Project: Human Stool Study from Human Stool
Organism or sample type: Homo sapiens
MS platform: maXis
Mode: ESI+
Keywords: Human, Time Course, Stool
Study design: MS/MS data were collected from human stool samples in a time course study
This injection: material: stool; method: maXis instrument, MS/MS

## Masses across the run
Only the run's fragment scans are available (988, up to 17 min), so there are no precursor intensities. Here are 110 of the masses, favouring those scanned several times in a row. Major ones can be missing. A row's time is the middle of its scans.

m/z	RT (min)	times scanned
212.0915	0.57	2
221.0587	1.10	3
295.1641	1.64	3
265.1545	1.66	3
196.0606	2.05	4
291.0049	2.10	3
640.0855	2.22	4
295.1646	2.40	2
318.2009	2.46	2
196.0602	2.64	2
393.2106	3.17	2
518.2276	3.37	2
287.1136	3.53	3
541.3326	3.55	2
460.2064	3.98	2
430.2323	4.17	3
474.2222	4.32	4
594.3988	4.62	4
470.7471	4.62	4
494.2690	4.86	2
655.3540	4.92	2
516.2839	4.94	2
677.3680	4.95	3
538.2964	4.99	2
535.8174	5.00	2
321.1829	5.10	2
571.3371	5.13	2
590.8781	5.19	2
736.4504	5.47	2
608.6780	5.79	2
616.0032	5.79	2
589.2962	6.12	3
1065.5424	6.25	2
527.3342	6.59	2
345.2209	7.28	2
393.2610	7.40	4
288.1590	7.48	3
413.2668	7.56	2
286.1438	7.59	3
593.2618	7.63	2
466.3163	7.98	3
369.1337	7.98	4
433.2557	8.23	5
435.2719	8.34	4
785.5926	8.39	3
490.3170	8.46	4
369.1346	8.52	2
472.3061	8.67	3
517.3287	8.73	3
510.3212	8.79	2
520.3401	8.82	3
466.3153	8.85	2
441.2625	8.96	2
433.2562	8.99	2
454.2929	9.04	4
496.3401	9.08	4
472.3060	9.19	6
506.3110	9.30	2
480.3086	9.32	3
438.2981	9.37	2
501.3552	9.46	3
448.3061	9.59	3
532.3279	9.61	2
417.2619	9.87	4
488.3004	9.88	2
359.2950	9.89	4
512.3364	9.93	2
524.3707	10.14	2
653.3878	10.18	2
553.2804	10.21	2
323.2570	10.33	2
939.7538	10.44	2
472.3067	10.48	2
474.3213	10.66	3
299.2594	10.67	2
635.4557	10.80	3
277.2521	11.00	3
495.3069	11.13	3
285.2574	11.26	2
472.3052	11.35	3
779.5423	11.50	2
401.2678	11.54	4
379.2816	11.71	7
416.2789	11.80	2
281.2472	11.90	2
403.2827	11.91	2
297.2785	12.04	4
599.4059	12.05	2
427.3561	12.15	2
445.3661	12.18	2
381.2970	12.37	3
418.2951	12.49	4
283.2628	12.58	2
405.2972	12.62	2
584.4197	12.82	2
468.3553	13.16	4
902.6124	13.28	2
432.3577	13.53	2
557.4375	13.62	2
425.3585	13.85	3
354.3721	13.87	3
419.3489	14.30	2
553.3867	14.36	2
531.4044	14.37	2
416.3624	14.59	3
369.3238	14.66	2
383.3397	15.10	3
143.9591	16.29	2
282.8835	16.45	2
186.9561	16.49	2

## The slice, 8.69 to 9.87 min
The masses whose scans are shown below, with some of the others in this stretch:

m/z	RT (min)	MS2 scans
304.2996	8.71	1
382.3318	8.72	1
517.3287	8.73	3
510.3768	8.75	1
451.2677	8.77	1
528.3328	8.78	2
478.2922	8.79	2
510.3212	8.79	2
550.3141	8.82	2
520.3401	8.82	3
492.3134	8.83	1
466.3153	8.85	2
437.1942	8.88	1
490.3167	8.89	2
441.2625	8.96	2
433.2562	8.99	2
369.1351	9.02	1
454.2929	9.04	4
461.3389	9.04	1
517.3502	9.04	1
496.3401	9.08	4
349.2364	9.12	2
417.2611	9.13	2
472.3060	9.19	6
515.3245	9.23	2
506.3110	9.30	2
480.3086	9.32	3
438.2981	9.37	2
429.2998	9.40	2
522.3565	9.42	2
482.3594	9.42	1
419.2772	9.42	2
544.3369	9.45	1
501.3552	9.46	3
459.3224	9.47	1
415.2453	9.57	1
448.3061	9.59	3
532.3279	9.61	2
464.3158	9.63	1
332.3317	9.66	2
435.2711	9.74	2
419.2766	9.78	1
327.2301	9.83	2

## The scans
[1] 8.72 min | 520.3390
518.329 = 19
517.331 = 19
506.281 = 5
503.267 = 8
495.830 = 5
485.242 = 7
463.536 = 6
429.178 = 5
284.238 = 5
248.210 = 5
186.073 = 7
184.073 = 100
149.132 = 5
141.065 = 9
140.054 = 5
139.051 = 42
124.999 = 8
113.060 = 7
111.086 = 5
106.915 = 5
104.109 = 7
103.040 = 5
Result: A weak lead: LPC 18:2, C26H50NO7P, [M+H]+. Confidence 0.58.
Fragment ions:
- 284.238 C20H30N+
- 184.073 C5H15NO4P+
- 149.132 C11H17+
- 139.051 C4H12O3P+
- 124.999 C2H6O4P+
- 113.060 C6H9O2+
- 103.040 C4H7O3+

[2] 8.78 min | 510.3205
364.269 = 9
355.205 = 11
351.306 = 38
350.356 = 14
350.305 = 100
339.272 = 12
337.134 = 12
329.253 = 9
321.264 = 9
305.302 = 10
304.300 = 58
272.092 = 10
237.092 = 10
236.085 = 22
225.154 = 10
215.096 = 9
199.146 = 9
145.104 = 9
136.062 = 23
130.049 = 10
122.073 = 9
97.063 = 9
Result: Tentative composition C28H48NO5S+. A better scan would help confirm this. Confidence 0.75.
Structure candidates for C28H49NO6S [M+H-H2O]+, most likely first:
- CC(CCC(=O)NC(C)(C)CS(=O)(=O)O)C1CCC2C3CCC4CC(O)CCC4(C)C3CC(O)C12C: 0.16
- CC(CCC(=O)NCC(C)(C)S(=O)(=O)O)C1CCC2C3CCC4CC(O)CCC4(C)C3CC(O)C12C (in silico): 0.10
- something else: 0.74
Fragment ions:
- 364.269 C22H38NOS+ (loss of C6H10O4)
- 350.305 C22H40NO2+ (loss of C6H8O3S)
- 339.272 C21H39OS+ (loss of C7H9NO4)
- 329.253 C19H37O2S+ (loss of C9H11NO3)
- 321.264 C17H37O5+ (loss of C11H11NS)
- 304.300 C21H38N+
- 237.092 C16H13O2+
- 145.104 C8H17S+
- 136.062 C4H10NO4+
- 130.049 C5H8NO3+

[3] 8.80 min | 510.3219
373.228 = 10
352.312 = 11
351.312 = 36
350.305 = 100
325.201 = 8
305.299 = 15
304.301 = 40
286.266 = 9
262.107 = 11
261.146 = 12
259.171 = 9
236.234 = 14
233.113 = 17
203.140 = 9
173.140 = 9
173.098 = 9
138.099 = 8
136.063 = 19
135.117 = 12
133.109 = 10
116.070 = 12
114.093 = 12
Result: C28H48NO5S+; most likely C28H49NO6S as [M+H-H2O]+. No structure assigned. A better scan would help confirm this. Confidence 0.70.
Structure candidates for C28H49NO6S [M+H-H2O]+, most likely first:
- CC(CCC(=O)NC(C)(C)CS(=O)(=O)O)C1CCC2C3CCC4CC(O)CCC4(C)C3CC(O)C12C: 0.16
- CC(CCC(=O)NCC(C)(C)S(=O)(=O)O)C1CCC2C3CCC4CC(O)CCC4(C)C3CC(O)C12C (in silico): 0.10
- something else: 0.74
Fragment ions:
- 350.305 C22H40NO2+ (loss of C6H8O3S)
- 325.201 C18H29O5+ (loss of C10H19NS)
- 304.301 C21H38N+
- 262.107 C14H16NO4+
- 173.098 C9H17OS+
- 135.117 C10H15+
- 116.070 C5H10NO2+

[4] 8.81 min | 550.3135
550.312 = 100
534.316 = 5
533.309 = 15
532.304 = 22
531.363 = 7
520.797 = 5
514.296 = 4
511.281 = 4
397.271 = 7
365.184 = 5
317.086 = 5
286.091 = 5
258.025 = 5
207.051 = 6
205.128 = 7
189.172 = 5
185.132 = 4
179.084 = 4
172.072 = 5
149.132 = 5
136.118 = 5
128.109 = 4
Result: C31H45NNaO6+; most likely C31H45NO6 as [M+Na]+. No structure assigned. Confidence 0.91. Likely class: Steroids and steroid derivatives. A better scan would help confirm this.
Structure candidates for C31H45NO6 [M+Na]+, most likely first:
- CC(CCC(=O)Nc1ccc(O)c(C(=O)O)c1)C1CCC2C3CCC4CC(O)CCC4(C)C3CC(O)C12C (in silico): 0.13
- CC(CCC(=O)Nc1ccc(O)c(C(=O)O)c1)C1CCC2C3C(O)CC4CC(O)CCC4(C)C3CCC12C: 0.04
- something else: 0.83
Fragment ions:
- 550.312 C31H45NNaO6+ (precursor)
- 532.304 C31H43NNaO5+ (loss of H2O)
- 185.132 C14H17+
- 172.072 C9H11NNaO+
- 149.132 C11H17+

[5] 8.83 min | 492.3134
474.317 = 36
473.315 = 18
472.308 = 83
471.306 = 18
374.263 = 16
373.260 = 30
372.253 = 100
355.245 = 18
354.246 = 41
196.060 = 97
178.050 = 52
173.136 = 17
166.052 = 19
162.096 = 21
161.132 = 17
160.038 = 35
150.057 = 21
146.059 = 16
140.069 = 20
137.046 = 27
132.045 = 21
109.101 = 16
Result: Precursor loses HF to 472.308. Fragments with one fitting formula: 161.132 C12H17+, 109.101 C8H13+. No confident formula. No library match.

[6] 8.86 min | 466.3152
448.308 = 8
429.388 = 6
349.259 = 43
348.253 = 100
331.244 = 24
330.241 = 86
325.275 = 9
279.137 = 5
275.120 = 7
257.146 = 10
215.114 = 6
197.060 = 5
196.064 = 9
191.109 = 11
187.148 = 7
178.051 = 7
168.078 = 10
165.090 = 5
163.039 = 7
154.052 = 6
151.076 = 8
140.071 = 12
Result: Tentative composition C26H44NO6+. Confidence 0.84.
Fragment ions:
- 448.308 C26H42NO5+ (loss of H2O)
- 348.253 C21H34NO3+ (loss of C5H10O3)
- 330.241 C21H32NO2+ (loss of C5H12O4)
- 325.275 C20H37O3+ (loss of C6H7NO3)
- 197.060 C13H9O2+
- 187.148 C14H19+
- 178.051 C9H8NO3+
- 165.090 C10H13O2+
- 163.039 C9H7O3+
- 151.076 C9H11O2+
- 140.071 C7H10NO2+

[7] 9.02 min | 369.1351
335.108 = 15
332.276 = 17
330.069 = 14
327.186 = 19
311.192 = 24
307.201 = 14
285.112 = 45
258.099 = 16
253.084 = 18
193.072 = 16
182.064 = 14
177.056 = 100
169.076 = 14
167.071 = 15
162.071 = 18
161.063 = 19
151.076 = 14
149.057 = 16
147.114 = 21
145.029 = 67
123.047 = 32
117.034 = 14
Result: C21H21O6+; most likely C21H20O6 as [M+H]+. No structure assigned. Some main peaks are unassigned, so the spectrum may be mixed.

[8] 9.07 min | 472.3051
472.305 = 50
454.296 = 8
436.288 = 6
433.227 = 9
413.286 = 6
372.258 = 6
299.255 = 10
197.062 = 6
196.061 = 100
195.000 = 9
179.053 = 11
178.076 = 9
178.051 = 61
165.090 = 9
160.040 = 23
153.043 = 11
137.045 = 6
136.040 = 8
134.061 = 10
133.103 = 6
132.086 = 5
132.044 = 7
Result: Tentative composition C28H42NO5+. A better scan would help confirm this. Confidence 0.83.
Fragment ions:
- 472.305 C28H42NO5+ (precursor)
- 454.296 C28H40NO4+ (loss of H2O)
- 196.061 C9H10NO4+
- 178.051 C9H8NO3+
- 165.090 C10H13O2+
- 160.040 C9H6NO2+
- 137.045 C4H9O5+
- 136.040 C7H6NO2+
- 134.061 C8H8NO+
- 132.044 C8H6NO+

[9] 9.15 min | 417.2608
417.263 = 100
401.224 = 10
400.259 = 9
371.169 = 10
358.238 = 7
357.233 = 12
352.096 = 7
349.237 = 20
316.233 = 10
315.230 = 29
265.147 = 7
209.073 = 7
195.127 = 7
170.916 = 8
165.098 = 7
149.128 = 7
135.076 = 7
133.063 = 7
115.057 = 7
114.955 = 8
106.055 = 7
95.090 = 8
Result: Tentative composition C23H38NaO5+. A better scan would help confirm this.

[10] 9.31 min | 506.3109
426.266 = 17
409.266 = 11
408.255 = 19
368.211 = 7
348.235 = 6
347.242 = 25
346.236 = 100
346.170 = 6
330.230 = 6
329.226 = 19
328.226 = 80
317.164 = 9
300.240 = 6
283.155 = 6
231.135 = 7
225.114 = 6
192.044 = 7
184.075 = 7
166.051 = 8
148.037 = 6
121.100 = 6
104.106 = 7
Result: Tentative composition C28H44NO7+. Confidence 0.80.
Fragment ions:
- 426.266 C26H36NO4+
- 408.255 C26H34NO3+
- 346.236 C21H32NO3+ (loss of C7H12O4)
- 329.226 C25H29+
- 328.226 C21H30NO2+ (loss of C7H14O5)
- 283.155 C15H23O5+
- 225.114 C12H17O4+
- 166.051 C8H8NO3+
- 121.100 C9H13+
- 104.106 C5H14NO+

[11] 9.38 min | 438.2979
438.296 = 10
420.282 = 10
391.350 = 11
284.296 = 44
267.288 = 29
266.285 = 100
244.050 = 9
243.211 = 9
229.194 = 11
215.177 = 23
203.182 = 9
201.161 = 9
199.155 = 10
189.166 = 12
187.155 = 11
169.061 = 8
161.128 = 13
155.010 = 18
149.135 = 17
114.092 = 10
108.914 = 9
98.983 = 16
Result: A weak lead: LPE O-16:1, C21H44NO6P, [M+H]+. Confidence 0.58.
Fragment ions:
- 438.296 C21H45NO6P+ (precursor)
- 284.296 C18H38NO+ (loss of C3H7O5P)
- 266.285 C18H36N+ (loss of C3H9O6P)
- 243.211 C18H27+
- 229.194 C17H25+
- 155.010 C3H8O5P+
- 114.092 C6H12NO+

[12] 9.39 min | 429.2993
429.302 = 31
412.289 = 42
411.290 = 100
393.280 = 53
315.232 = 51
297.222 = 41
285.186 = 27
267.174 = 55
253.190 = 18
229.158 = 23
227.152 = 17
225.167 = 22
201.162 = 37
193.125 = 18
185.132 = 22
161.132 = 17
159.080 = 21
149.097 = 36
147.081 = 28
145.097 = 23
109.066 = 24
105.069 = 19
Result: C27H41O4+; most likely C27H40O4 as [M+H]+. No structure assigned. Confidence 0.83.
Fragment ions:
- 429.302 C27H41O4+ (precursor)
- 411.290 C27H39O3+ (loss of H2O)
- 393.280 C27H37O2+ (loss of 2 H2O)
- 315.232 C21H31O2+ (loss of C6H10O2)
- 297.222 C21H29O+ (loss of C6H12O3)
- 285.186 C19H25O2+ (loss of C8H16O2)
- 267.174 C19H23O+ (loss of C8H18O3)
- 229.158 C16H21O+
- 185.132 C14H17+
- 161.132 C12H17+
- 159.080 C11H11O+
- 149.097 C10H13O+
- 147.081 C10H11O+
- 109.066 C7H9O+
- 105.069 C8H9+

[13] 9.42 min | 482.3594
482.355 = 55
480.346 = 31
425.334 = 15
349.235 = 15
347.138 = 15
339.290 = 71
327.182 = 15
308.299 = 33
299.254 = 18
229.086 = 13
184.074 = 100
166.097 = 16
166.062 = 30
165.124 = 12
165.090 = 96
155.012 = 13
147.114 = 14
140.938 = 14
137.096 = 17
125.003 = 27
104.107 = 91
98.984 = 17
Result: Fragments with one fitting formula: 104.107 C5H14NO+. Commonly read as 104.107 (choline), though other structures fit. Formula candidates: C24H53NO6P+ 0.32. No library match.

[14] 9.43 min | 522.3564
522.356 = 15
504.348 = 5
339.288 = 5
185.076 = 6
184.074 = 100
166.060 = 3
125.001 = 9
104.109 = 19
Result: [M+H]+ of LPC 18:1, C26H52NO7P; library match, given at the level the spectrum supports.
Fragment ions:
- 522.356 C26H53NO7P+ (precursor)
- 504.348 C26H51NO6P+ (loss of H2O)
- 339.288 C21H39O3+ (loss of C5H14NO4P)
- 184.074 C5H15NO4P+
- 125.001 C2H6O4P+

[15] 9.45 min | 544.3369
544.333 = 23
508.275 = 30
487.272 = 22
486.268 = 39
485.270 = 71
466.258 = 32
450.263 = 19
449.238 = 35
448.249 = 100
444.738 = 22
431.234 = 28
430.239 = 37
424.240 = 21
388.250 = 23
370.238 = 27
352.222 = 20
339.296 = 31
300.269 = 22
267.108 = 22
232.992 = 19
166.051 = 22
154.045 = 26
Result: Elutes with scan 14, and together they fit one molecule, C26H52NO7P, as [M+H]+ there and [M+Na]+ here. So this ion is probably C26H52NNaO7P+.

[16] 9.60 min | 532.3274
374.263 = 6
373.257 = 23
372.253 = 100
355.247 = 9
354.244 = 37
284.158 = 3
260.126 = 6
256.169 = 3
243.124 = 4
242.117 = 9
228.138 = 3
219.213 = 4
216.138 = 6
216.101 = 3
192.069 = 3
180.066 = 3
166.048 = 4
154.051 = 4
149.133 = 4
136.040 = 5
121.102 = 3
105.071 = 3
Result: Formula candidates: C30H46NO7+ 0.51. Assuming C30H46NO7+: fragment formulas: 372.253 C23H34NO3+, 354.244 C23H32NO2+, 243.124 C12H19O5+, 242.117 C15H16NO2+, 216.138 C14H18NO+, 149.133 C11H17+, 136.040 C7H6NO2+. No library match.

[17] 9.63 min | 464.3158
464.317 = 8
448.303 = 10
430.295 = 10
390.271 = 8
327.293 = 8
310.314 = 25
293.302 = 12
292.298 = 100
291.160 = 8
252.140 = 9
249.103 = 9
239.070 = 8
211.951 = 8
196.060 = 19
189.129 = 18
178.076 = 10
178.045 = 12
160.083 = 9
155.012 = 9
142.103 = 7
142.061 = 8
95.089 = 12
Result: A weak lead: LPE O-18:2, C23H46NO6P, [M+H]+. A better scan would help confirm this. Confidence 0.56.
Fragment ions:
- 464.317 C23H47NO6P+ (precursor)
- 292.298 C20H38N+ (loss of C3H9O6P)

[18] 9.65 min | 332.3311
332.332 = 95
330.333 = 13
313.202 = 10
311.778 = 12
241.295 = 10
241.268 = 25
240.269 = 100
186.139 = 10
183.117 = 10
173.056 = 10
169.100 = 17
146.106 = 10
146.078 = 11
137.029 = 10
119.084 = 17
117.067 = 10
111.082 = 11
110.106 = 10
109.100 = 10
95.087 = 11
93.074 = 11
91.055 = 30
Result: Tentatively Benzyl-dimethyl-tetradecylammonium, CCCCCCCCCCCCCC[N+](C)(C)Cc1ccccc1 or a related isomer (C23H42N, [M]+).

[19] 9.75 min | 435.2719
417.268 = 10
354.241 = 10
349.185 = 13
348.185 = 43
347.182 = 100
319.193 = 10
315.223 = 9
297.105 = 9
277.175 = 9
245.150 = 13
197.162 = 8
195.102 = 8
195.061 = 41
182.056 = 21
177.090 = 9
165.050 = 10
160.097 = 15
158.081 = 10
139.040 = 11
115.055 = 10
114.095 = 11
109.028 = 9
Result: Fragments with one fitting formula: 115.055 C9H7+. No confident formula. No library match.

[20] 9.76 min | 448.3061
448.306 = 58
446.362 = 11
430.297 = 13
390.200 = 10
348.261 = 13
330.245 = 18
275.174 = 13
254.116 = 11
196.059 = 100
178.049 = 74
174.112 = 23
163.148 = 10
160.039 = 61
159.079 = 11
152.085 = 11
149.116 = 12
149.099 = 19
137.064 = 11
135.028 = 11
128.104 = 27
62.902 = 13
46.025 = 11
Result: Tentative composition C26H42NO5+. Confidence 0.77.
Fragment ions:
- 448.306 C26H42NO5+ (precursor)
- 430.297 C26H40NO4+ (loss of H2O)
- 330.245 C21H32NO2+ (loss of C5H10O3)
- 196.059 C9H10NO4+
- 178.049 C9H8NO3+
- 174.112 C8H16NO3+
- 163.148 C12H19+
- 160.039 C9H6NO2+
- 135.028 C4H7O5+

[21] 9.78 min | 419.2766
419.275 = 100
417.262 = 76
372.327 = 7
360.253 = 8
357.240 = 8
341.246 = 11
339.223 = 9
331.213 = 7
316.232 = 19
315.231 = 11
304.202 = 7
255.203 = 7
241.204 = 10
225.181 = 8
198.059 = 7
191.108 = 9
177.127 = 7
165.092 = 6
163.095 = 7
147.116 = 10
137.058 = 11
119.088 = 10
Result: No confident formula. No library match.

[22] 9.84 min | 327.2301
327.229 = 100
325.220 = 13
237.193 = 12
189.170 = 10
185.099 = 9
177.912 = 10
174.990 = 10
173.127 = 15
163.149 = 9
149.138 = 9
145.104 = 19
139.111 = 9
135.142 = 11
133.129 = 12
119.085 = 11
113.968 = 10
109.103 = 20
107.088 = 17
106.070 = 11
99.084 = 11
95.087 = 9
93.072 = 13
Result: Tentative composition C22H31O2+. A better scan would help confirm this. Some main peaks are unassigned, so the spectrum may be mixed.

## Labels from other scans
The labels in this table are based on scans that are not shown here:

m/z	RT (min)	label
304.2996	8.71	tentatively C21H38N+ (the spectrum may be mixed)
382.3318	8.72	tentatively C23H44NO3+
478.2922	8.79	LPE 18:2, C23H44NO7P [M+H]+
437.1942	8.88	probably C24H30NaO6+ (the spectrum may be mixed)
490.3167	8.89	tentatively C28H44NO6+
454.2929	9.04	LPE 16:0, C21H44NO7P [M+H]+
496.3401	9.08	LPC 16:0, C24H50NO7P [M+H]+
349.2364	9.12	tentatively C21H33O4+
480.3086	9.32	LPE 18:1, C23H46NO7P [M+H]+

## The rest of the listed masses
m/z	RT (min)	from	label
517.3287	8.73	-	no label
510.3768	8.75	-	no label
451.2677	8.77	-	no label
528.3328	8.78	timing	probably [M+H]+ of the molecule that gives 550.3141 (C31H45NO6)
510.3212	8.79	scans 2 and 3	probably C28H49NO6S [M+H-H2O]+
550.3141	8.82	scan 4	probably C31H45NO6 [M+Na]+
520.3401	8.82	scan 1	tentatively LPC 18:2, C26H50NO7P [M+H]+
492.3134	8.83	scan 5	no label
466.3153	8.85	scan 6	tentatively C26H44NO6+
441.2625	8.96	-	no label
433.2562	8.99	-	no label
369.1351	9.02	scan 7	probably C21H20O6 [M+H]+ (the spectrum may be mixed)
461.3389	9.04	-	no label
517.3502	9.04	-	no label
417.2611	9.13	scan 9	tentatively C23H38NaO5+
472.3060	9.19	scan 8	tentatively C28H42NO5+
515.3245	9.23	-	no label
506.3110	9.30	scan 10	tentatively C28H44NO7+
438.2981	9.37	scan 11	tentatively LPE O-16:1, C21H44NO6P [M+H]+
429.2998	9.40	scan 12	probably C27H40O4 [M+H]+
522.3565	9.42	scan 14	putatively LPC 18:1, C26H52NO7P [M+H]+
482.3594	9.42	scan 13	no label
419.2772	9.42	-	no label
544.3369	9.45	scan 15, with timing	probably [M+Na]+ of the molecule that gives 522.3565 (putatively LPC 18:1)
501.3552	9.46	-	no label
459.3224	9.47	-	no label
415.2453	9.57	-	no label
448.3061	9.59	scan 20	tentatively C26H42NO5+
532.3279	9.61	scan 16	no label
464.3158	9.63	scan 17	tentatively LPE O-18:2, C23H46NO6P [M+H]+
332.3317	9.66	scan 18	tentatively Benzyl-dimethyl-tetradecylammonium or an isomer, C23H42N [M]+, usually a lab contaminant
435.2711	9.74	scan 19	no label
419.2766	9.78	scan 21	no label
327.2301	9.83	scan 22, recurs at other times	tentatively C22H31O2+ (the spectrum may be mixed) (perhaps background, or a peak's tail)

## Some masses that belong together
- At 8.82 min, 2 masses probably come from one molecule, C31H45NO6: 550.3141 [M+Na]+ and 528.3328 [M+H]+.
- At 9.42 min, 2 masses probably come from one molecule, putatively LPC 18:1 (C26H52NO7P): 522.3565 [M+H]+ and 544.3369 [M+Na]+.